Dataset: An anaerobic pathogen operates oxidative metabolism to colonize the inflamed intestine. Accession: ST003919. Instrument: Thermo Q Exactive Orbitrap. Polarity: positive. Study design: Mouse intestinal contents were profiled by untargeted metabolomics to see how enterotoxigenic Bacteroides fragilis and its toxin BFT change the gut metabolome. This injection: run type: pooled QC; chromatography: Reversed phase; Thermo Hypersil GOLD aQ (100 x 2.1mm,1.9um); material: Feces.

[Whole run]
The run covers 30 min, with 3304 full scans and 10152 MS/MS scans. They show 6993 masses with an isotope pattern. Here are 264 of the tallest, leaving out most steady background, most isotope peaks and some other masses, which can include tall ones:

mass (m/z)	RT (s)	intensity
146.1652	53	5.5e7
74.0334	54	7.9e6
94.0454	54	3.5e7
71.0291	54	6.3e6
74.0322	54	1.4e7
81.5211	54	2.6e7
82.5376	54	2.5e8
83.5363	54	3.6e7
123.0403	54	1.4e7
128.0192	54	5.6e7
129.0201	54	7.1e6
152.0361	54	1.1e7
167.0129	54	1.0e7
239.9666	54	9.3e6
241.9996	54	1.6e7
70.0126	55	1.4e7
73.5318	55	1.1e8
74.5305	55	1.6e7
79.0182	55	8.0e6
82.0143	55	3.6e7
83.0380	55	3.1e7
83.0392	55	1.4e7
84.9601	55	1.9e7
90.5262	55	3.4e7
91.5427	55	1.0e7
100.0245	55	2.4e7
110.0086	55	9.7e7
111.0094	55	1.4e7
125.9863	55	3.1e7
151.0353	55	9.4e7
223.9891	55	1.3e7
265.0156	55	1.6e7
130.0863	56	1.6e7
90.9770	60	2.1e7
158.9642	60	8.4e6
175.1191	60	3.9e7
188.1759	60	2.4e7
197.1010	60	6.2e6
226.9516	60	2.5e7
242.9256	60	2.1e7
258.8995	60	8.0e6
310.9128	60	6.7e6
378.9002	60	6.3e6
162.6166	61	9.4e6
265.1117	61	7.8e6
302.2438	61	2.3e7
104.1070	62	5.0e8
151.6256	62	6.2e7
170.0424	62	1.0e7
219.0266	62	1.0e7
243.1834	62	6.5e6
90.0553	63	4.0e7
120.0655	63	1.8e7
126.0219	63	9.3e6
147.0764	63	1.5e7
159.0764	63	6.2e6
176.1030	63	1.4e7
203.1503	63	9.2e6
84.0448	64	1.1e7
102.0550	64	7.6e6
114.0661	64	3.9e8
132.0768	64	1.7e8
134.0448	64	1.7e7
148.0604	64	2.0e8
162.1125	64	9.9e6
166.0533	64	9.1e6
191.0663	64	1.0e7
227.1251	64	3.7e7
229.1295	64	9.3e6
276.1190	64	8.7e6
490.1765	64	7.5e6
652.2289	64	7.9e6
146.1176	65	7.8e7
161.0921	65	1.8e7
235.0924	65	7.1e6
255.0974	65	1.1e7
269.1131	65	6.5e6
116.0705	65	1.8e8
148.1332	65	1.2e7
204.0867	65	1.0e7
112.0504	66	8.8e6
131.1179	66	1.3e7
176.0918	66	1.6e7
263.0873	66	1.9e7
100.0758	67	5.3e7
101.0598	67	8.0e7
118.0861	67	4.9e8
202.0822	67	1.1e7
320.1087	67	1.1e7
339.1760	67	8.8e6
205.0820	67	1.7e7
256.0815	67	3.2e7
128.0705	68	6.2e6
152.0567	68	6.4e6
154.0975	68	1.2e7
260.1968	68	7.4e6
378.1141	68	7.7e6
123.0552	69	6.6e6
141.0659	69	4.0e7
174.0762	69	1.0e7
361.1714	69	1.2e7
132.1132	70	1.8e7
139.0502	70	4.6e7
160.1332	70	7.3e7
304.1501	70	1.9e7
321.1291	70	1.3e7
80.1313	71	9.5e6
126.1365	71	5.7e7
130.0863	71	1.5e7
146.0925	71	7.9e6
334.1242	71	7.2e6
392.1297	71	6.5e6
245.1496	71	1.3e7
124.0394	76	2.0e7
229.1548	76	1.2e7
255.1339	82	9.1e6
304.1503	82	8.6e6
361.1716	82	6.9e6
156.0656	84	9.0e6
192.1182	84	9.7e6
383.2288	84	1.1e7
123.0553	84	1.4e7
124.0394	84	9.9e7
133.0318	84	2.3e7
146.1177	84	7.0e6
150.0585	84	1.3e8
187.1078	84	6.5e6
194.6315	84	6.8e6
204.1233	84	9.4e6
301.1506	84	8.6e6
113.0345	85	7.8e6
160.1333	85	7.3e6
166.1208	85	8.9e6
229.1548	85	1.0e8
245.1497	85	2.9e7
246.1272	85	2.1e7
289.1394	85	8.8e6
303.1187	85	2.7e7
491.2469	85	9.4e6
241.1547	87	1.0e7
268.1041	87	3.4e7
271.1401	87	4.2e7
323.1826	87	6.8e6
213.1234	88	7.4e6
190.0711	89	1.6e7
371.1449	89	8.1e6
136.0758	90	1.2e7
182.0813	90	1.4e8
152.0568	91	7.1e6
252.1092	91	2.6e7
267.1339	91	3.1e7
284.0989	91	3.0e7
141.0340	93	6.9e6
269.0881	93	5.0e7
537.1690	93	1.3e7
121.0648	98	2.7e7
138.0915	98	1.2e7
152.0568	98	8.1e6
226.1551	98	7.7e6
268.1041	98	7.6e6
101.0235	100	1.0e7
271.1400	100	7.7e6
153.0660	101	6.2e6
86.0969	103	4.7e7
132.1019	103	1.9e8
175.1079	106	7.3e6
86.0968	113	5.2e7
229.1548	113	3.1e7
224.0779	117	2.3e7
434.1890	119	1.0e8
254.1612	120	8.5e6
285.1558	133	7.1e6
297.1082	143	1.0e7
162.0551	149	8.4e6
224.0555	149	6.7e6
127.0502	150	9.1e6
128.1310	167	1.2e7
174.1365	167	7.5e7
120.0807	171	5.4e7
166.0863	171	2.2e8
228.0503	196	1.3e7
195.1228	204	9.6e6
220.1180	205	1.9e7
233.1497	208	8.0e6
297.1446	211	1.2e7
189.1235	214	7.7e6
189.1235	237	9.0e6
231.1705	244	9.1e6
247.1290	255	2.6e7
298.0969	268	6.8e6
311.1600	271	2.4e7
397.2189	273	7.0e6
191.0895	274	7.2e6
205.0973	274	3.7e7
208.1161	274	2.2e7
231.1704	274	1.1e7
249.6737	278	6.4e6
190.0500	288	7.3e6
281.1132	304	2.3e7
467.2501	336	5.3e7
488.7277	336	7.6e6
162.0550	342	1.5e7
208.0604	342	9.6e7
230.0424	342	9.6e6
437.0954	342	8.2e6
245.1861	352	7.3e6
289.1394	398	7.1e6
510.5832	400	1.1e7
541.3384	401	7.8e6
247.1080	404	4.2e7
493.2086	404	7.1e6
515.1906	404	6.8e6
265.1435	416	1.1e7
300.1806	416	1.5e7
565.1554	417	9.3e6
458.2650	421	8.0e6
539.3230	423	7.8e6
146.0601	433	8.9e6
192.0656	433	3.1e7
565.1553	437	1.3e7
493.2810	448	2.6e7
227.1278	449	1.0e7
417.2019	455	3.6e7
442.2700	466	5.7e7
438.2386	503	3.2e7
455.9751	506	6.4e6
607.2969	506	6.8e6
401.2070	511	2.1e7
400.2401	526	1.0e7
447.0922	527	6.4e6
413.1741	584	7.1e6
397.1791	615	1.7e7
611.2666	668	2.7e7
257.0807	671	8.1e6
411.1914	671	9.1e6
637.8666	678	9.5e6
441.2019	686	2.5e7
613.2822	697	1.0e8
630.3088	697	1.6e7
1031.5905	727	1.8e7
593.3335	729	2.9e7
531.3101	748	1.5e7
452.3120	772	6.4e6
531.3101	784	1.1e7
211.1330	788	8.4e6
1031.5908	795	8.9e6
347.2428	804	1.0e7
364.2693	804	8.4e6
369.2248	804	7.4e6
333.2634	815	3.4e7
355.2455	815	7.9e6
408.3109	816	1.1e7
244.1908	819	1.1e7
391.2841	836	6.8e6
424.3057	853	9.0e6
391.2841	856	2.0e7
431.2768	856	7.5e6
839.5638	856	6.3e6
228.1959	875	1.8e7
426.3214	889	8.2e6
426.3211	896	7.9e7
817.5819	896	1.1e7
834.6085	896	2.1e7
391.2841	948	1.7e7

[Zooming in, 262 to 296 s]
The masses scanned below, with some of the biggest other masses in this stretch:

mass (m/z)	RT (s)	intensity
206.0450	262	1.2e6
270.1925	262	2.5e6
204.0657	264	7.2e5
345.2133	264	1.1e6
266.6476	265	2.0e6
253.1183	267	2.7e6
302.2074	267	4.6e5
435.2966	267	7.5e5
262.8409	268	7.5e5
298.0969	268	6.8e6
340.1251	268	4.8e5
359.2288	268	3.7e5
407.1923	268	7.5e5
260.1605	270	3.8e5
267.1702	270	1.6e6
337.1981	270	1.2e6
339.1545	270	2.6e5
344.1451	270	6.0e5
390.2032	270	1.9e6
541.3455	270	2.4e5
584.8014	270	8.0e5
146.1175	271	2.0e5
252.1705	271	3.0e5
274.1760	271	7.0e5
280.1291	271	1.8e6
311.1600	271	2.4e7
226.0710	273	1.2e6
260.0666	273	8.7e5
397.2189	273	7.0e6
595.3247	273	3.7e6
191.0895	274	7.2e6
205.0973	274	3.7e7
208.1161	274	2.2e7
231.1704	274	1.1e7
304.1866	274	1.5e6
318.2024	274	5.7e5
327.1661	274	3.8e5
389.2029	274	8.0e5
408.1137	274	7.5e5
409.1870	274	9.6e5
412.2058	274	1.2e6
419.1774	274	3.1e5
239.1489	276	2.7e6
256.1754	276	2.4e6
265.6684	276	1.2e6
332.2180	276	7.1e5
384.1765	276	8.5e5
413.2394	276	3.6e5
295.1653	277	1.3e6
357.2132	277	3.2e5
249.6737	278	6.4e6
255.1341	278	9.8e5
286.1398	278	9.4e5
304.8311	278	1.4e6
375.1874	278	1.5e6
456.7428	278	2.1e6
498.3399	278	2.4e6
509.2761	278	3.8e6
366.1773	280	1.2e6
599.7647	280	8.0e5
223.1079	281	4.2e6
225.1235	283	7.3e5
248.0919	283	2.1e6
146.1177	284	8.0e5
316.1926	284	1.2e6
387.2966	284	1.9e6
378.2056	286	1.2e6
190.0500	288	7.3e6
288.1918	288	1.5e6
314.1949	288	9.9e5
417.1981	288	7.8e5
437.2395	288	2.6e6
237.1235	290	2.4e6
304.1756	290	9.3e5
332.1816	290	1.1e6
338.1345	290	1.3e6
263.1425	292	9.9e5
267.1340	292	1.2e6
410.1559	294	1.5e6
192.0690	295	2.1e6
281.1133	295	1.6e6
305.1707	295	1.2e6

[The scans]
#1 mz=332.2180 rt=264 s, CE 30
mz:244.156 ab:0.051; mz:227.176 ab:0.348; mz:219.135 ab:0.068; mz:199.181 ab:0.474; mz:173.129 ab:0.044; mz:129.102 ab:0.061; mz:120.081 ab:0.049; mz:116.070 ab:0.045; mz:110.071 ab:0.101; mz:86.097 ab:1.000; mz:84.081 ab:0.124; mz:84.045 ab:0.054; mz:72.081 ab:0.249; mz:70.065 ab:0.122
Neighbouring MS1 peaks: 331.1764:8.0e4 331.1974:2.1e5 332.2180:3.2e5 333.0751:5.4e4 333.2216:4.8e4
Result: C15H30N3O5+; most likely C15H29N3O5 as [M+H]+. No structure assigned. (p = 0.94). Class: Polypeptides.
Ranked candidates for C15H29N3O5 [M+H]+: Ile-Ile-Ser, CCC(C)C(N)C(=O)NC(C(=O)NC(CO)C(=O)O)C(C)CC (0.09); Ile-Leu-Ser, CCC(C)C(N)C(=O)NC(CC(C)C)C(=O)NC(CO)C(=O)O (0.08); Leu-Ile-Ser, CCC(C)C(NC(=O)C(N)CC(C)C)C(=O)NC(CO)C(=O)O (0.07); Leu-Leu-Ser, CC(C)CC(N)C(=O)NC(CC(C)C)C(=O)NC(CO)C(=O)O (0.05); other (0.71)
Peaks: 70.065 C4H8N+; 72.081 C4H10N+; 84.045 C4H6NO+; 84.081 C5H10N+; 86.097 C5H12N+; 110.071 C5H8N3+; 116.070 C5H10NO2+; 120.081 C8H10N+; 129.102 C6H13N2O+; 173.129 C8H17N2O2+; 199.181 C11H23N2O+; 219.135 C9H19N2O4+; 227.176 C12H23N2O2+

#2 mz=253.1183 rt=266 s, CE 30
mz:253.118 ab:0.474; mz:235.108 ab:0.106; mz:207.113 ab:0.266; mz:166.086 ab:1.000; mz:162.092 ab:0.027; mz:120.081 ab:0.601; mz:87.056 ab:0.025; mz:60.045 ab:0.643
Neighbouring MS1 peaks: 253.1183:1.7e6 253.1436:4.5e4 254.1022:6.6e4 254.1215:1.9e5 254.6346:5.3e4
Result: Level 3: C12H16N2O4 | [M+H]+ | Ser-phe or isomer | C(=O)(O)C(Cc1ccccc1)NC(=O)C(N)CO.
Peaks: 60.045 C2H6NO+; 87.056 C3H7N2O+; 120.081 C8H10N+; 162.092 C10H12NO+; 166.086 C9H12NO2+; 207.113 C11H15N2O2+; 235.108 C12H15N2O3+; 253.118 C12H17N2O4+ precursor

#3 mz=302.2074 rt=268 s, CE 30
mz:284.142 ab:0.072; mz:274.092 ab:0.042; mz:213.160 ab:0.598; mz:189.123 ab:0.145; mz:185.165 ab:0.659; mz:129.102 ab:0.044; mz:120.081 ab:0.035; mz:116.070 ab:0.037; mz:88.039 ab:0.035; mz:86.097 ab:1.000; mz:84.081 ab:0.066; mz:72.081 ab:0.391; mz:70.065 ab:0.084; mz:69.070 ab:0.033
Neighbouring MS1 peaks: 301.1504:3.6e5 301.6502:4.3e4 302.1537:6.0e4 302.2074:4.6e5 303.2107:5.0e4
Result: Tentatively Ile-Val-Ala, CCC(C)C(N)C(=O)NC(C(=O)NC(C)C(=O)O)C(C)C or a related isomer (C14H27N3O4, [M+H]+). (p = 0.51).
Ranked candidates for C14H27N3O4 [M+H]+: Ile-Val-Ala, CCC(C)C(N)C(=O)NC(C(=O)NC(C)C(=O)O)C(C)C (0.24); Val-Ile-Ala, CCC(C)C(NC(=O)C(N)C(C)C)C(=O)NC(C)C(=O)O (0.04); Leu-Val-Ala, CC(C)CC(N)C(=O)NC(C(=O)NC(C)C(=O)O)C(C)C (0.03); other (0.69)
Peaks: 70.065 C4H8N+; 72.081 C4H10N+; 84.081 C5H10N+; 86.097 C5H12N+; 129.102 C6H13N2O+; 185.165 C10H21N2O+; 189.123 C8H17N2O3+; 213.160 C11H21N2O2+

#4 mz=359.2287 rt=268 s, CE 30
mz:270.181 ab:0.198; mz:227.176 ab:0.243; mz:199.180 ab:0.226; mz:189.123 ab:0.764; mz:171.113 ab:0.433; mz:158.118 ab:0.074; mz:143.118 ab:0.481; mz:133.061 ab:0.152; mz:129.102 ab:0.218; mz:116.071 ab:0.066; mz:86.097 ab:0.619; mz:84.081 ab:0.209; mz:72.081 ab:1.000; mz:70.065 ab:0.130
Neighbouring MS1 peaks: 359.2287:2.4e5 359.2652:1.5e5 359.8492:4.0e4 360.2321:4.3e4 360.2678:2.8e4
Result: C16H31N4O5+; most likely C16H30N4O5 as [M+H]+. No structure assigned. (p = 0.95).
Ranked candidates for C16H30N4O5 [M+H]+: CCC(C)C(N)C(=O)NCC(=O)NC(C(=O)NC(C)C(=O)O)C(C)C (in silico) (0.15); CC(C)CC(N)C(=O)NCC(=O)NC(C(=O)NC(C)C(=O)O)C(C)C (in silico) (0.03); other (0.82)
Peaks: 70.065 C4H8N+; 72.081 C4H10N+; 84.081 C5H10N+; 86.097 C5H12N+; 116.071 C5H10NO2+; 129.102 C6H13N2O+; 133.061 C4H9N2O3+; 143.118 C7H15N2O+; 158.118 C8H16NO2+; 171.113 C8H15N2O2+; 189.123 C8H17N2O3+; 199.180 C11H23N2O+; 227.176 C12H23N2O2+; 270.181 C13H24N3O3+

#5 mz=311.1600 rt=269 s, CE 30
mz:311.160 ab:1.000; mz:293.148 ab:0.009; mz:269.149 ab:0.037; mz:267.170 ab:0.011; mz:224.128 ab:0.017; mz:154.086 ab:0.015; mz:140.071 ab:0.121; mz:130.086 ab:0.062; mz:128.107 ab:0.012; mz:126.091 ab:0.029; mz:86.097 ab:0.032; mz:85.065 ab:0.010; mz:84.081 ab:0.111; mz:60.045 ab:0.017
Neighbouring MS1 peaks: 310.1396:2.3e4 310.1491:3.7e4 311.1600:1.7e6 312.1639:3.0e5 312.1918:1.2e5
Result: C15H23N2O5+; most likely C15H22N2O5 as [M+H]+. No structure assigned. (p = 0.98).
Ranked candidates for C15H22N2O5 [M+H]+: COc1cn(CCCCC(NC(C)=O)C(=O)O)c(C)cc1=O (in silico) (0.07); CCc1c(O)c(=O)ccn1CCCCC(NC(C)=O)C(=O)O (in silico) (0.03); other (0.90)
Peaks: 60.045 C2H6NO+; 84.081 C5H10N+; 85.065 C5H9O+; 86.097 C5H12N+; 126.091 C7H12NO+; 128.107 C7H14NO+; 130.086 C6H12NO2+; 140.071 C7H10NO2+; 154.086 C8H12NO2+; 224.128 C12H18NO3+; 267.170 C14H23N2O3+; 269.149 C13H21N2O4+; 311.160 C15H23N2O5+ precursor

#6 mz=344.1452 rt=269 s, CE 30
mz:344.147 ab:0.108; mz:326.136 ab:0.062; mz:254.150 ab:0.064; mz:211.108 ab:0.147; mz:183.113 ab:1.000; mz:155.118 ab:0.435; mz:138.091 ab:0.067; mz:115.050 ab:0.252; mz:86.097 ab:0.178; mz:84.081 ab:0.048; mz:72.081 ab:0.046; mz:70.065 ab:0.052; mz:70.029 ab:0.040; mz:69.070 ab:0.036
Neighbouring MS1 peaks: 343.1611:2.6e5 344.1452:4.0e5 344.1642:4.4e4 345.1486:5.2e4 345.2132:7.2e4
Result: Composition C14H22N3O7+; not identified further. This ion alone may not settle the call. (p = 0.97).
Peaks: 70.065 C4H8N+; 72.081 C4H10N+; 84.081 C5H10N+; 86.097 C5H12N+; 115.050 C4H7N2O2+; 138.091 C8H12NO+; 155.118 C8H15N2O+; 183.113 C9H15N2O2+; 211.108 C10H15N2O3+; 254.150 C12H20N3O3+; 326.136 C14H20N3O6+; 344.147 C14H22N3O7+ precursor

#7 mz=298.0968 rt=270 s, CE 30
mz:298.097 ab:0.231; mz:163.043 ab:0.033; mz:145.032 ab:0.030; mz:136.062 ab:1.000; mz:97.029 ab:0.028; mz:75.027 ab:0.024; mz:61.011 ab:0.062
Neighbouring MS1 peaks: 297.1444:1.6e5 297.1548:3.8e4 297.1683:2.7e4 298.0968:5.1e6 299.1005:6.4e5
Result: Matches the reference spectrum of 5'-methylthioadenosine. Formula C11H15N5O3S, ion [M+H]+, structure CSCC1OC(n2cnc3c(N)ncnc32)C(O)C1O.
Peaks: 61.011 C2H5S+; 75.027 C3H7S+; 97.029 C5H5O2+; 136.062 C5H6N5+ protonated adenine; 145.032 C6H9O2S+; 163.043 C6H11O3S+ (piece *C1OC(CSC)C(O)C1O); 298.097 C11H16N5O3S+ precursor

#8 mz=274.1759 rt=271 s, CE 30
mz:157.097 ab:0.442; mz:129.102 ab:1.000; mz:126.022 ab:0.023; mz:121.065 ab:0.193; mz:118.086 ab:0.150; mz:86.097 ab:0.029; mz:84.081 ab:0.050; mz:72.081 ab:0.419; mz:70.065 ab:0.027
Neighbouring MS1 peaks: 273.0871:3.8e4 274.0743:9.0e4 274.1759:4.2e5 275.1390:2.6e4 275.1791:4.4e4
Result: C12H24N3O4+; most likely C12H23N3O4 as [M+H]+. No structure assigned. (p = 0.98).
Ranked candidates for C12H23N3O4 [M+H]+: Gly-Val-Val, CC(C)C(NC(=O)C(NC(=O)CN)C(C)C)C(=O)O (0.45); Val-Gly-Val, CC(C)C(N)C(=O)NCC(=O)NC(C(=O)O)C(C)C (0.05); other (0.50)
Peaks: 72.081 C4H10N+; 84.081 C5H10N+; 118.086 C5H12NO2+; 121.065 C8H9O+; 129.102 C6H13N2O+; 157.097 C7H13N2O2+

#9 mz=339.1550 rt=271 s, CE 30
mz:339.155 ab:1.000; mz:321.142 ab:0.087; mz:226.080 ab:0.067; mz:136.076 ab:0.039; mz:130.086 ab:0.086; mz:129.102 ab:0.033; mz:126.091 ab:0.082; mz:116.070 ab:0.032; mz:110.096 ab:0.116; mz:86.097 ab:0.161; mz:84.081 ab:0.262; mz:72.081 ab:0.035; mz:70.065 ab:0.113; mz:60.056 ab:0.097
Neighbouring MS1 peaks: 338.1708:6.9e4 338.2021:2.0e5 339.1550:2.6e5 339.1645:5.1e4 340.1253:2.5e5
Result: Best ion formula, uncertain: C16H23N2O6+. This ion alone may not settle the call. (p = 0.78).
Peaks: 70.065 C4H8N+; 72.081 C4H10N+; 84.081 C5H10N+; 86.097 C5H12N+; 110.096 C7H12N+; 116.070 C5H10NO2+; 126.091 C7H12NO+; 129.102 C6H13N2O+; 130.086 C6H12NO2+; 136.076 C8H10NO+; 339.155 C16H23N2O6+ precursor

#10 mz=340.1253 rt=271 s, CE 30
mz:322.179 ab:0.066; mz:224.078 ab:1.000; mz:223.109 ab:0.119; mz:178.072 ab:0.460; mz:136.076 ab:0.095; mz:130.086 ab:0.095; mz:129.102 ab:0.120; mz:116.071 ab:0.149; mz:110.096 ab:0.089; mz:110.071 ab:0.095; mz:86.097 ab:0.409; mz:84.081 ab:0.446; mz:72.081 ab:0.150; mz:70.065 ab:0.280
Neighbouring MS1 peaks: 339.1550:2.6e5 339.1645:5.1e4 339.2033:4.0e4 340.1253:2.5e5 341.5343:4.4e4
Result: C13H18N5O6+; most likely C13H17N5O6 as [M+H]+. No structure assigned. (p = 0.95). Class: Purine nucleosides.
Ranked candidates for C13H17N5O6 [M+H]+: CC(Nc1nc2c(ncn2C2CC(O)C(CO)O2)c(=O)[nH]1)C(=O)O (0.17); other (0.83)
Peaks: 70.065 C4H8N+; 72.081 C4H10N+; 84.081 C5H10N+; 86.097 C5H12N+; 110.071 C5H8N3+; 110.096 C7H12N+; 116.071 C5H10NO2+; 129.102 C6H13N2O+; 130.086 C6H12NO2+; 136.076 C8H10NO+; 178.072 C7H8N5O+; 223.109 C11H15N2O3+; 224.078 C8H10N5O3+

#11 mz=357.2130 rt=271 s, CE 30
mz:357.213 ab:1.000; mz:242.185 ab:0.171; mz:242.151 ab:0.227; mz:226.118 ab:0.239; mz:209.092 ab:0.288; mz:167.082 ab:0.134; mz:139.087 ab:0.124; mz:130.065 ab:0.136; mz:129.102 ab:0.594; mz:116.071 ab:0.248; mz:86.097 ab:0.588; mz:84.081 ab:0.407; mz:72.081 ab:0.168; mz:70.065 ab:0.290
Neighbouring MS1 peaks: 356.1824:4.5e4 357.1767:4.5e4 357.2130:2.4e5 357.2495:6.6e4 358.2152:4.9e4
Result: C16H29N4O5+; most likely C16H28N4O5 as [M+H]+. No structure assigned. (p = 0.98).
Peaks: 70.065 C4H8N+; 72.081 C4H10N+; 84.081 C5H10N+; 86.097 C5H12N+; 116.071 C5H10NO2+; 129.102 C6H13N2O+; 130.065 C9H8N+; 139.087 C7H11N2O+; 167.082 C8H11N2O2+; 209.092 C10H13N2O3+; 226.118 C10H16N3O3+; 242.151 C11H20N3O3+; 357.213 C16H29N4O5+ precursor

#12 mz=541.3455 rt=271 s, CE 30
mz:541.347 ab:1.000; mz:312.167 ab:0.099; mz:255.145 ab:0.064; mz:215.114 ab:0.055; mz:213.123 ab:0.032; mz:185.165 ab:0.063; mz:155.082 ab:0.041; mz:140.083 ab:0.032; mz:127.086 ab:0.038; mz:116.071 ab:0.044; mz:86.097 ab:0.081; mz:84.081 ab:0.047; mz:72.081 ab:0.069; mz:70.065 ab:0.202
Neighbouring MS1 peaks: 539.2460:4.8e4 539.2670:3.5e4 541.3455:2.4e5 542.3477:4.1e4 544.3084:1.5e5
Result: C24H45N8O6+; most likely C24H44N8O6 as [M+H]+. No structure assigned. (p = 0.93). Class: Polypeptides.
Peaks: 70.065 C4H8N+; 72.081 C4H10N+; 84.081 C5H10N+; 86.097 C5H12N+; 116.071 C5H10NO2+; 127.086 C6H11N2O+; 140.083 C6H10N3O+; 155.082 C7H11N2O2+; 185.165 C10H21N2O+; 213.123 C10H17N2O3+; 215.114 C8H15N4O3+; 255.145 C11H19N4O3+; 312.167 C13H22N5O4+; 541.347 C24H45N8O6+ precursor

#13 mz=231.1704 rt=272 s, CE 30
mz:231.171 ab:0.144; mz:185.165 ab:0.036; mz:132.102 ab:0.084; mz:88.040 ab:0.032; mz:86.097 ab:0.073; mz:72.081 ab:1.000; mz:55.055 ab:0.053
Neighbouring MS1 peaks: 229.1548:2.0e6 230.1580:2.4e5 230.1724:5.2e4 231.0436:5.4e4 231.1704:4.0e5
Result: Composition C11H23N2O3+; not identified further. (p = 1.00). Class: Carboxylic acids and derivatives.
Peaks: 55.055 C4H7+; 72.081 C4H10N+; 86.097 C5H12N+; 132.102 C6H14NO2+; 231.171 C11H23N2O3+ precursor

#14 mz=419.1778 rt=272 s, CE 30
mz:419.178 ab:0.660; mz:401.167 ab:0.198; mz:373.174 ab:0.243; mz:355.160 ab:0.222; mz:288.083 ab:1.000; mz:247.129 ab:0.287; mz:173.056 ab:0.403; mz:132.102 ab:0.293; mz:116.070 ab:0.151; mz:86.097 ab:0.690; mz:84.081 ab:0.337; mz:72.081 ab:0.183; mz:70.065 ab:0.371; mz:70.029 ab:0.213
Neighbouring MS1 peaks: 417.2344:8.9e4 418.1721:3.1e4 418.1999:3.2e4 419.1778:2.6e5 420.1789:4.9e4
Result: C16H27N4O9+; most likely C16H26N4O9 as [M+H]+. No structure assigned. (p = 0.99).
Peaks: 70.029 C3H4NO+; 70.065 C4H8N+; 72.081 C4H10N+; 84.081 C5H10N+; 86.097 C5H12N+; 116.070 C5H10NO2+; 132.102 C6H14NO2+; 173.056 C6H9N2O4+; 247.129 C10H19N2O5+; 288.083 C10H14N3O7+; 355.160 C15H23N4O6+; 401.167 C16H25N4O8+; 419.178 C16H27N4O9+ precursor

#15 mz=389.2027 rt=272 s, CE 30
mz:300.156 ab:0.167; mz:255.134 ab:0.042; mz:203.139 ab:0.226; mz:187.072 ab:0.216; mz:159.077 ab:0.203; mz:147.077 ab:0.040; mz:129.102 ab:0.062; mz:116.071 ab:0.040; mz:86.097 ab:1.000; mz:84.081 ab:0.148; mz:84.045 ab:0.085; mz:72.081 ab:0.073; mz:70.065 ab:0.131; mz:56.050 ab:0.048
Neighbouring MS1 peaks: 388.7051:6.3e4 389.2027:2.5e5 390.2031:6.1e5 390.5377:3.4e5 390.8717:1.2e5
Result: Fragments with one fitting formula: 159.077 C6H11N2O3+, 129.102 C6H13N2O+, 86.097 C5H12N+, 84.045 C4H6NO+, 72.081 C4H10N+, 70.065 C4H8N+.

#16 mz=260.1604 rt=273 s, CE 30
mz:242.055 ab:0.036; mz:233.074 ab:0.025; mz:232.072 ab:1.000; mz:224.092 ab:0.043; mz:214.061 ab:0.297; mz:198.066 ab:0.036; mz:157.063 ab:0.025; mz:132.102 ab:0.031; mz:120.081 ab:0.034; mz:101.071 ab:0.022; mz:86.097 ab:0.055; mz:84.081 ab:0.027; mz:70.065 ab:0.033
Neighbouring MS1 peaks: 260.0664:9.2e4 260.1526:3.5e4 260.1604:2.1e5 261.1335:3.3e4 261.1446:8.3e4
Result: Best ion formula, uncertain: C11H22N3O4+. The call may need more than this one scan.

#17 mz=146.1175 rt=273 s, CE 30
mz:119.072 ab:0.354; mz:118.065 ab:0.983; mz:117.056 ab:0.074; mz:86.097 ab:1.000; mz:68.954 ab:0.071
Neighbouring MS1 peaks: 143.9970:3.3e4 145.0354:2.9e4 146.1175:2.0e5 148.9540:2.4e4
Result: Composition C7H16NO2+; not identified further.

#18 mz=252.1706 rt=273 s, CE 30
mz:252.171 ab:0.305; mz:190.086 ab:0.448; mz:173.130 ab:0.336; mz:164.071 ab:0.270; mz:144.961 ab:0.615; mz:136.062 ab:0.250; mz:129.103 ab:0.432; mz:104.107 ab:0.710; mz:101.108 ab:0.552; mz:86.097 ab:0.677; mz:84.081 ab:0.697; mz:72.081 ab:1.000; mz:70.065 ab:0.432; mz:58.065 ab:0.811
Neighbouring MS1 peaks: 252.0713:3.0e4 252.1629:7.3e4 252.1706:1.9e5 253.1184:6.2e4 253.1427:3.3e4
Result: C13H22N3O2+; most likely C13H21N3O2 as [M+H]+. No structure assigned. (p = 0.94).
Peaks: 58.065 C3H8N+; 70.065 C4H8N+; 72.081 C4H10N+; 84.081 C5H10N+; 86.097 C5H12N+; 101.108 C5H13N2+; 104.107 C5H14NO+; 129.103 C6H13N2O+; 164.071 C9H10NO2+; 252.171 C13H22N3O2+ precursor

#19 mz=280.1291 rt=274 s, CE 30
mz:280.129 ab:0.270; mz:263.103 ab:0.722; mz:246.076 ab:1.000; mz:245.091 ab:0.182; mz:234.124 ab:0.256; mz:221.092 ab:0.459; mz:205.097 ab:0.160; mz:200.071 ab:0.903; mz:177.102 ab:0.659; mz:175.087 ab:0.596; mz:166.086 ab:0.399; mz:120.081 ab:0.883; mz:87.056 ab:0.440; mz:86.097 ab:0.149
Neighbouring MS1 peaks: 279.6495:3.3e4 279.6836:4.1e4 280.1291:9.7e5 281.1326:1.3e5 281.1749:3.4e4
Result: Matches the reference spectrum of asparaginyl-phenylalanine. Formula C13H17N3O4, ion [M+H]+, structure NC(=O)CC(N)C(=O)NC(Cc1ccccc1)C(=O)O.
Peaks: 86.097 C5H12N+; 87.056 C3H7N2O+; 120.081 C8H10N+ phenylalanine immonium; 166.086 C9H12NO2+ (piece *NC(Cc1ccccc1)C(=O)O); 175.087 C10H11N2O+; 177.102 C10H13N2O+; 200.071 C12H10NO2+; 221.092 C11H13N2O3+ (piece *C(N)C(=O)NC(Cc1ccccc1)C(=O)O); 234.124 C12H16N3O2+; 245.091 C13H13N2O3+; 263.103 C13H15N2O4+; 280.129 C13H18N3O4+ precursor

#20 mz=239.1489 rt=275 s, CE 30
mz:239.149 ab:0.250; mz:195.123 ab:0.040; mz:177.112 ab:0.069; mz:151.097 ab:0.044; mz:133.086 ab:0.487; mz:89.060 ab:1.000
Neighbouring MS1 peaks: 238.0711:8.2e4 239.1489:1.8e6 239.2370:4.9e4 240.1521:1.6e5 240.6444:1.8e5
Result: Composition C10H23O6+; not identified further. (p = 1.00).
Peaks: 89.060 C4H9O2+; 133.086 C6H13O3+; 151.097 C6H15O4+; 177.112 C8H17O4+; 239.149 C10H23O6+ precursor

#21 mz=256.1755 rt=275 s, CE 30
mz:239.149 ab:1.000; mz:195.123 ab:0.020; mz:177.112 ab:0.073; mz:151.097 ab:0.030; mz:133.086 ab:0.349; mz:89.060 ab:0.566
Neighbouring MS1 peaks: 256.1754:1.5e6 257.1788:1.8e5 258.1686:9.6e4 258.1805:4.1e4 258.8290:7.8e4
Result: Best structure, with high confidence: pentaethylene glycol, OCCOCCOCCOCCOCCO (C10H22O6, [M+NH4]+). (p = 0.91). Class: Organooxygen compounds.
Ranked candidates for C10H22O6 [M+NH4]+: pentaethylene glycol, OCCOCCOCCOCCOCCO (0.91); other (0.09)
Peaks: 89.060 C4H9O2+ (piece *CCOCCO); 133.086 C6H13O3+ (piece *CCOCCOCCO); 177.112 C8H17O4+ (piece *CCOCCOCCOCCO); 239.149 C10H23O6+

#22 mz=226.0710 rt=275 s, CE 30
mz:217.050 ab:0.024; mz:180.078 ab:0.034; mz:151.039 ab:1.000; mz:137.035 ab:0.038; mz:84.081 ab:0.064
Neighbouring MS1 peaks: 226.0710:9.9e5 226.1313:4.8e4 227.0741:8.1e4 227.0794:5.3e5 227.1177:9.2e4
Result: Best ion formula, uncertain: C10H12NO5+. (p = 0.81).
Peaks: 151.039 C8H7O3+

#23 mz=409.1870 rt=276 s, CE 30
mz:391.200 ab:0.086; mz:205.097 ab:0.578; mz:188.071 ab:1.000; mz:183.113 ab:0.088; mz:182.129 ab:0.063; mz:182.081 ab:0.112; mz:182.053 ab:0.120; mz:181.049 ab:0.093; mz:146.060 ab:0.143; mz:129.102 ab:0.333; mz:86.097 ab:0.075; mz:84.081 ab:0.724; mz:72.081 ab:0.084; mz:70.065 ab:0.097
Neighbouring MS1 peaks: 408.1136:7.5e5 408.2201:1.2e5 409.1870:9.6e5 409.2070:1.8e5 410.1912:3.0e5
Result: Composition C22H25N4O4+; not identified further. (p = 0.94).
Peaks: 70.065 C4H8N+; 72.081 C4H10N+; 84.081 C5H10N+; 86.097 C5H12N+; 129.102 C6H13N2O+; 146.060 C9H8NO+; 181.049 C9H9O4+; 182.081 C9H12NO3+; 182.129 C9H16N3O+; 183.113 C9H15N2O2+; 188.071 C11H10NO2+; 205.097 C11H13N2O2+

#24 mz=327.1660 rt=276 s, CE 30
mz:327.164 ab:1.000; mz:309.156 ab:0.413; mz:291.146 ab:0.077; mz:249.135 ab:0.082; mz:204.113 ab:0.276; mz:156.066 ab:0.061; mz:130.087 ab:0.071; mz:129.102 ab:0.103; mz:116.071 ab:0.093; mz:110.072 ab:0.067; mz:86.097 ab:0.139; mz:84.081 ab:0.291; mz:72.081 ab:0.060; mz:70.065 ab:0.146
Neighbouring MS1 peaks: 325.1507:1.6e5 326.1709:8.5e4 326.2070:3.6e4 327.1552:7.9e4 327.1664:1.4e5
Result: Mass differences fit H2O to 309.156. Candidate ion formulas, none certain: C14H23N4O5+, score 0.76. Top candidate: [M+H]+ of C14H22N4O5. Under C14H23N4O5+: assigned product ions: 309.156 C14H21N4O4+, 291.146 C14H19N4O3+, 249.135 C12H17N4O2+, 204.113 C11H14N3O+, 156.066 C7H10NO3+, 130.087 C6H12NO2+, 129.102 C6H13N2O+, 116.071 C5H10NO2+, 110.072 C5H8N3+, 86.097 C5H12N+, 84.081 C5H10N+, 72.081 C4H10N+, 70.065 C4H8N+.

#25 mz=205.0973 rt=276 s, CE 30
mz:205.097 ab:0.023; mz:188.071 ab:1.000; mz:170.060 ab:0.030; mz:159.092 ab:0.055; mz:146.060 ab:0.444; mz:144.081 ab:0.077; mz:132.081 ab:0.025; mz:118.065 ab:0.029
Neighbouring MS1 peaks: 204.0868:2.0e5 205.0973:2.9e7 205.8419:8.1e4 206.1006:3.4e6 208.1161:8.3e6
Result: Tryptophan, C11H12N2O2, [M+H]+, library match (level 2). SMILES NC(Cc1c[nH]c2ccccc12)C(=O)O The spectrum does not separate it from O=C(O)CNCc1c[nH]c2ccccc12.
Peaks: 118.065 C8H8N+; 132.081 C9H10N+; 144.081 C10H10N+; 146.060 C9H8NO+; 159.092 C10H11N2+; 170.060 C11H8NO+; 188.071 C11H10NO2+; 205.097 C11H13N2O2+ precursor

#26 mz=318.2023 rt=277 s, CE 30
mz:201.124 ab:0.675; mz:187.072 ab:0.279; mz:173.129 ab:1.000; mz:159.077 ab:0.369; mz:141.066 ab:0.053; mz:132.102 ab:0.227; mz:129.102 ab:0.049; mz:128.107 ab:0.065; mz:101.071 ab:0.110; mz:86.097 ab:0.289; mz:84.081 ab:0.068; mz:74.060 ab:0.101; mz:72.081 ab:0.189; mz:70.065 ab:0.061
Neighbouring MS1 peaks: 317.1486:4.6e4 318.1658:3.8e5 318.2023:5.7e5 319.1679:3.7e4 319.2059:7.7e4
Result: C14H28N3O5+; most likely C14H27N3O5 as [M+H]+. No structure assigned. (p = 0.97).
Ranked candidates for C14H27N3O5 [M+H]+: Thr-Val-Val, CC(C)C(NC(=O)C(NC(=O)C(N)C(C)O)C(C)C)C(=O)O (0.15); Ser-Leu-Val, CC(C)CC(NC(=O)C(N)CO)C(=O)NC(C(=O)O)C(C)C (0.03); other (0.82)
Peaks: 70.065 C4H8N+; 72.081 C4H10N+; 74.060 C3H8NO+; 84.081 C5H10N+; 86.097 C5H12N+; 101.071 C4H9N2O+; 128.107 C7H14NO+; 129.102 C6H13N2O+; 132.102 C6H14NO2+; 141.066 C6H9N2O2+; 159.077 C6H11N2O3+; 173.129 C8H17N2O2+; 187.072 C7H11N2O4+; 201.124 C9H17N2O3+

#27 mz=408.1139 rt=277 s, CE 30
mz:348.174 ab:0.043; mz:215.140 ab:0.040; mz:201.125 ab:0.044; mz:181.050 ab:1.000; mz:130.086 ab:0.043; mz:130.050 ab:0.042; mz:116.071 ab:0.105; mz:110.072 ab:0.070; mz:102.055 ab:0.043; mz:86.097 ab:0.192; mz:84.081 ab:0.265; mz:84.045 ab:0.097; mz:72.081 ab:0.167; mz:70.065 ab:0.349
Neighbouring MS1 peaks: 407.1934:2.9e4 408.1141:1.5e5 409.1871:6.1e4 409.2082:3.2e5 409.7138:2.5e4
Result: Composition C15H22NO12+; not identified further. (p = 0.94).
Peaks: 181.050 C9H9O4+

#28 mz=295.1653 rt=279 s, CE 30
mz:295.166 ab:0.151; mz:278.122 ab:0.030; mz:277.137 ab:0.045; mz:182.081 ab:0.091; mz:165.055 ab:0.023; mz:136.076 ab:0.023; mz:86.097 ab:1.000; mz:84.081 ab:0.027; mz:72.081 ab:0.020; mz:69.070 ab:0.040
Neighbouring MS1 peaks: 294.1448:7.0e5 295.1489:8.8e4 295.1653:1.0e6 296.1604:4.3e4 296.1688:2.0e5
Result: Tentatively H-Leu-Tyr-OH, CC(C)CC(N)C(=O)NC(Cc1ccc(O)cc1)C(=O)O or a related isomer (C15H22N2O4, [M+H]+). (p = 0.54).
Peaks: 86.097 C5H12N+; 182.081 C9H12NO3+; 295.166 C15H23N2O4+ precursor

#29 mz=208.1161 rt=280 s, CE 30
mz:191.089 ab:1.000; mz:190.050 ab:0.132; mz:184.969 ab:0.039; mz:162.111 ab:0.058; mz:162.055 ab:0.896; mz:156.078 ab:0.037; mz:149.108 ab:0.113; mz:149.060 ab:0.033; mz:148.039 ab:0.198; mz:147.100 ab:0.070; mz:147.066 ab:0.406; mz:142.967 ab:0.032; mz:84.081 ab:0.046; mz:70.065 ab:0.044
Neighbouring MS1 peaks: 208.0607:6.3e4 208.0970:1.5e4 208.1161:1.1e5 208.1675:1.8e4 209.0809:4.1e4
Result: Mass differences fit NH3 to 191.089.

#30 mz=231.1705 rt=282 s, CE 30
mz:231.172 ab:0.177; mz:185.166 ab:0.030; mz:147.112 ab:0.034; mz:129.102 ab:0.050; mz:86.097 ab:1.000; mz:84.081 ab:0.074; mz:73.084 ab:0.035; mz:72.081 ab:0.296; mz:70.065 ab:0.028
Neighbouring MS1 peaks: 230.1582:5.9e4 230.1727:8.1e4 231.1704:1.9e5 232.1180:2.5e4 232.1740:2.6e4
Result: Tentatively H-Ile-Val-OH, CCC(C)C(N)C(=O)NC(C(=O)O)C(C)C or a related isomer (C11H22N2O3, [M+H]+). (p = 0.56). Class: Carboxylic acids and derivatives.
Ranked candidates for C11H22N2O3 [M+H]+: H-Ile-Val-OH, CCC(C)C(N)C(=O)NC(C(=O)O)C(C)C (0.25); Leucylvaline, CC(C)CC(N)C(=O)NC(C(=O)O)C(C)C (0.06); other (0.69)
Peaks: 72.081 C4H10N+; 84.081 C5H10N+; 86.097 C5H12N+; 129.102 C6H13N2O+; 231.172 C11H23N2O3+ precursor

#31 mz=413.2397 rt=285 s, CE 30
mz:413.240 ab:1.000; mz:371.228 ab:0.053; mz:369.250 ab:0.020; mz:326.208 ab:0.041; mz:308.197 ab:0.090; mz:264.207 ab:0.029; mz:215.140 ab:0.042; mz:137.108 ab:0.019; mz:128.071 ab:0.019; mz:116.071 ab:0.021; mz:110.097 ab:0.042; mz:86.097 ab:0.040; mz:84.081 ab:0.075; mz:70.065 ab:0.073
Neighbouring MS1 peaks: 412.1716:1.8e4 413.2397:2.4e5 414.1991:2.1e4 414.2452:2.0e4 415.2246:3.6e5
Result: Mass differences fit C2H2O to 371.228, CO2 to 369.250. Candidate ion formulas, none certain: C19H33N4O6+, score 0.68. Top candidate: [M+H]+ of C19H32N4O6. Under C19H33N4O6+: fragments: 371.228 C17H31N4O5+, 369.250 C18H33N4O4+, 326.208 C16H28N3O4+, 308.197 C16H26N3O3+, 264.207 C15H26N3O+, 215.140 C10H19N2O3+, 137.108 C8H13N2+, 128.071 C6H10NO2+, 116.071 C5H10NO2+, 110.097 C7H12N+, 86.097 C5H12N+, 84.081 C5H10N+, 70.065 C4H8N+.

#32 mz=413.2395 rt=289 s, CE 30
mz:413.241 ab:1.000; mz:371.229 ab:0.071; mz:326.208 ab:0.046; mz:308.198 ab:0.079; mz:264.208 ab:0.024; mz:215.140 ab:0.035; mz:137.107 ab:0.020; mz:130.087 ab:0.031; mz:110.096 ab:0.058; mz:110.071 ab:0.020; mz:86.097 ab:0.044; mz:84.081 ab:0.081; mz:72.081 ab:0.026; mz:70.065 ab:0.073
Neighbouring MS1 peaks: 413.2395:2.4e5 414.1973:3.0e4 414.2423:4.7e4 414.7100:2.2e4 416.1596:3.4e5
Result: Mass differences fit C2H2O to 371.229. Candidate ion formulas, none certain: C19H33N4O6+, score 0.75. Top candidate: [M+H]+ of C19H32N4O6. Under C19H33N4O6+: peaks explained: 371.229 C17H31N4O5+, 326.208 C16H28N3O4+, 308.198 C16H26N3O3+, 264.208 C15H26N3O+, 215.140 C10H19N2O3+, 137.107 C8H13N2+, 130.087 C6H12NO2+, 110.096 C7H12N+, 110.071 C5H8N3+, 86.097 C5H12N+, 84.081 C5H10N+, 72.081 C4H10N+, 70.065 C4H8N+.

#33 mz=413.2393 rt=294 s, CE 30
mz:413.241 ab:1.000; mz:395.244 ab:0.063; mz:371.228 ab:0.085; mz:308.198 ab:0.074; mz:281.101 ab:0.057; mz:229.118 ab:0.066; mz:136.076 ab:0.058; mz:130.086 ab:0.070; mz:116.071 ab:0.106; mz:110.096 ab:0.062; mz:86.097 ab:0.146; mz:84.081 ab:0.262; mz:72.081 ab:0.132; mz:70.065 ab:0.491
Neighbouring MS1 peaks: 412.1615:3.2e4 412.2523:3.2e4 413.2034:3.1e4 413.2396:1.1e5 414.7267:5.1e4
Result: Mass differences fit C2H2O to 371.228. Candidate ion formulas, none certain: C19H33N4O6+, score 0.54. Top candidate: [M+H]+ of C19H32N4O6. Under C19H33N4O6+: fragments: 371.228 C17H31N4O5+, 229.118 C10H17N2O4+, 136.076 C8H10NO+, 130.086 C6H12NO2+, 116.071 C5H10NO2+, 110.096 C7H12N+, 86.097 C5H12N+, 84.081 C5H10N+, 72.081 C4H10N+, 70.065 C4H8N+.

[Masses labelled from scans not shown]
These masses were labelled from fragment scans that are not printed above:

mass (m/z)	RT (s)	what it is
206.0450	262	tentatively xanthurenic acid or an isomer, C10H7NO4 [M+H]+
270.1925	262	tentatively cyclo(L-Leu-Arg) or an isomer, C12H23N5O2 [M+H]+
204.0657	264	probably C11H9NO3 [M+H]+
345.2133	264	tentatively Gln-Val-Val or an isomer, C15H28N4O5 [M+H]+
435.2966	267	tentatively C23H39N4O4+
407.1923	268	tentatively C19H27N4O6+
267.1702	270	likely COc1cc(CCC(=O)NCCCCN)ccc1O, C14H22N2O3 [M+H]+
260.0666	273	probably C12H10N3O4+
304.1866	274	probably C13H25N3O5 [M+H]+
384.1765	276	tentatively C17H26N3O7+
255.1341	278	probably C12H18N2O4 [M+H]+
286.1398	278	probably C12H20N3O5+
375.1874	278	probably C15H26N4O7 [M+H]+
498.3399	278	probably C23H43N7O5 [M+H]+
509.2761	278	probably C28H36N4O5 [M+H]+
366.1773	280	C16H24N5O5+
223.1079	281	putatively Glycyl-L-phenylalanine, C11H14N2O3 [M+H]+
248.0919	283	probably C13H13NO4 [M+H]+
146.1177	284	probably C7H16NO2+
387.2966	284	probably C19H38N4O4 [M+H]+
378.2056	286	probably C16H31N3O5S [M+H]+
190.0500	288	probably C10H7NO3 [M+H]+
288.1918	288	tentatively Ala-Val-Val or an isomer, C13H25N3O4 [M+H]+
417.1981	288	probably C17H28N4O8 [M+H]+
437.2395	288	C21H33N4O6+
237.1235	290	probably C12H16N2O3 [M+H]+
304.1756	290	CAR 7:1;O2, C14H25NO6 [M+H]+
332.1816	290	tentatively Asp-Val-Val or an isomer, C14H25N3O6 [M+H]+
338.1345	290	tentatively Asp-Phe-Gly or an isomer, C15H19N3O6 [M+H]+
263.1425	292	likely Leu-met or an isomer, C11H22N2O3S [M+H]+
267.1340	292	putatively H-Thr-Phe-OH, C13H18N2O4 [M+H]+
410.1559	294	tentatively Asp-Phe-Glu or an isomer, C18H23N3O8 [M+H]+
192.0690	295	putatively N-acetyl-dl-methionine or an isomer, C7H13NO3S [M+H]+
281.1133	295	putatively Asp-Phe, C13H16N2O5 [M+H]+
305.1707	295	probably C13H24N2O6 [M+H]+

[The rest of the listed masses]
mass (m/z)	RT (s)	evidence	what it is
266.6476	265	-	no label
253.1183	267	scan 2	tentatively Ser-phe or an isomer, C12H16N2O4 [M+H]+
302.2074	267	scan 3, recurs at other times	tentatively Ile-Val-Ala or an isomer, C14H27N3O4 [M+H]+ (perhaps background, or a peak's tail)
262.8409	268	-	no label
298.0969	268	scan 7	putatively 5'-methylthioadenosine, C11H15N5O3S [M+H]+
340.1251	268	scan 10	probably C13H17N5O6 [M+H]+
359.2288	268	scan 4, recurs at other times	probably C16H30N4O5 [M+H]+ (perhaps background, or a peak's tail)
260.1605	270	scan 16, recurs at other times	tentatively C11H22N3O4+ (perhaps background, or a peak's tail)
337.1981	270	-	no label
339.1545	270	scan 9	tentatively C16H23N2O6+
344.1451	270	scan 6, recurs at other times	probably C14H22N3O7+ (perhaps background, or a peak's tail)
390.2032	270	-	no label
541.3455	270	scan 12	probably C24H44N8O6 [M+H]+
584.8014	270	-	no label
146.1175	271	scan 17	probably C7H16NO2+
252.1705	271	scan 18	probably C13H21N3O2 [M+H]+
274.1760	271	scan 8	probably C12H23N3O4 [M+H]+
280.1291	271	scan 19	putatively asparaginyl-phenylalanine, C13H17N3O4 [M+H]+
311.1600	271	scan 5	probably C15H22N2O5 [M+H]+
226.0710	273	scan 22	tentatively C10H12NO5+
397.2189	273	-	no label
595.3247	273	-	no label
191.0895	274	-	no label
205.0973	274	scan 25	putatively Tryptophan or an isomer, C11H12N2O2 [M+H]+
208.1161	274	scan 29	no label
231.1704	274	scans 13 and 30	tentatively H-Ile-Val-OH or an isomer, C11H22N2O3 [M+H]+
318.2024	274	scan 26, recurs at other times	probably C14H27N3O5 [M+H]+ (perhaps background, or a peak's tail)
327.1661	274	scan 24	no label
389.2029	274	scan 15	no label
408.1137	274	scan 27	C15H22NO12+
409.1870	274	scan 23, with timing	probably [2M+H]+ of the molecule that gives 205.0973 (putatively Tryptophan or an isomer)
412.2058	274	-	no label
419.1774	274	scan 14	probably C16H26N4O9 [M+H]+
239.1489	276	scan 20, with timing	probably [M+H]+ of the molecule that gives 256.1754 (pentaethylene glycol), usually a lab contaminant
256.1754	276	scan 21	pentaethylene glycol, C10H22O6 [M+NH4]+, usually a lab contaminant
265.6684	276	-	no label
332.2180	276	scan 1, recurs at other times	probably C15H29N3O5 [M+H]+ (perhaps background, or a peak's tail)
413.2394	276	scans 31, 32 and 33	no label
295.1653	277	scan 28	tentatively H-Leu-Tyr-OH or an isomer, C15H22N2O4 [M+H]+
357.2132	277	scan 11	probably C16H28N4O5 [M+H]+
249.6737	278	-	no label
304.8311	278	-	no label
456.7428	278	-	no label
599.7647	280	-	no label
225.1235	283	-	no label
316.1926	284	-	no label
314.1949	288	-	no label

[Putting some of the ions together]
- At 274 s, 2 masses probably come from one molecule, putatively Tryptophan or an isomer (C11H12N2O2): 205.0973 [M+H]+ and 409.1870 [2M+H]+.
- At 276 s, 2 masses probably come from one molecule, pentaethylene glycol (C10H22O6), usually a lab contaminant: 256.1754 [M+NH4]+ and 239.1489 [M+H]+.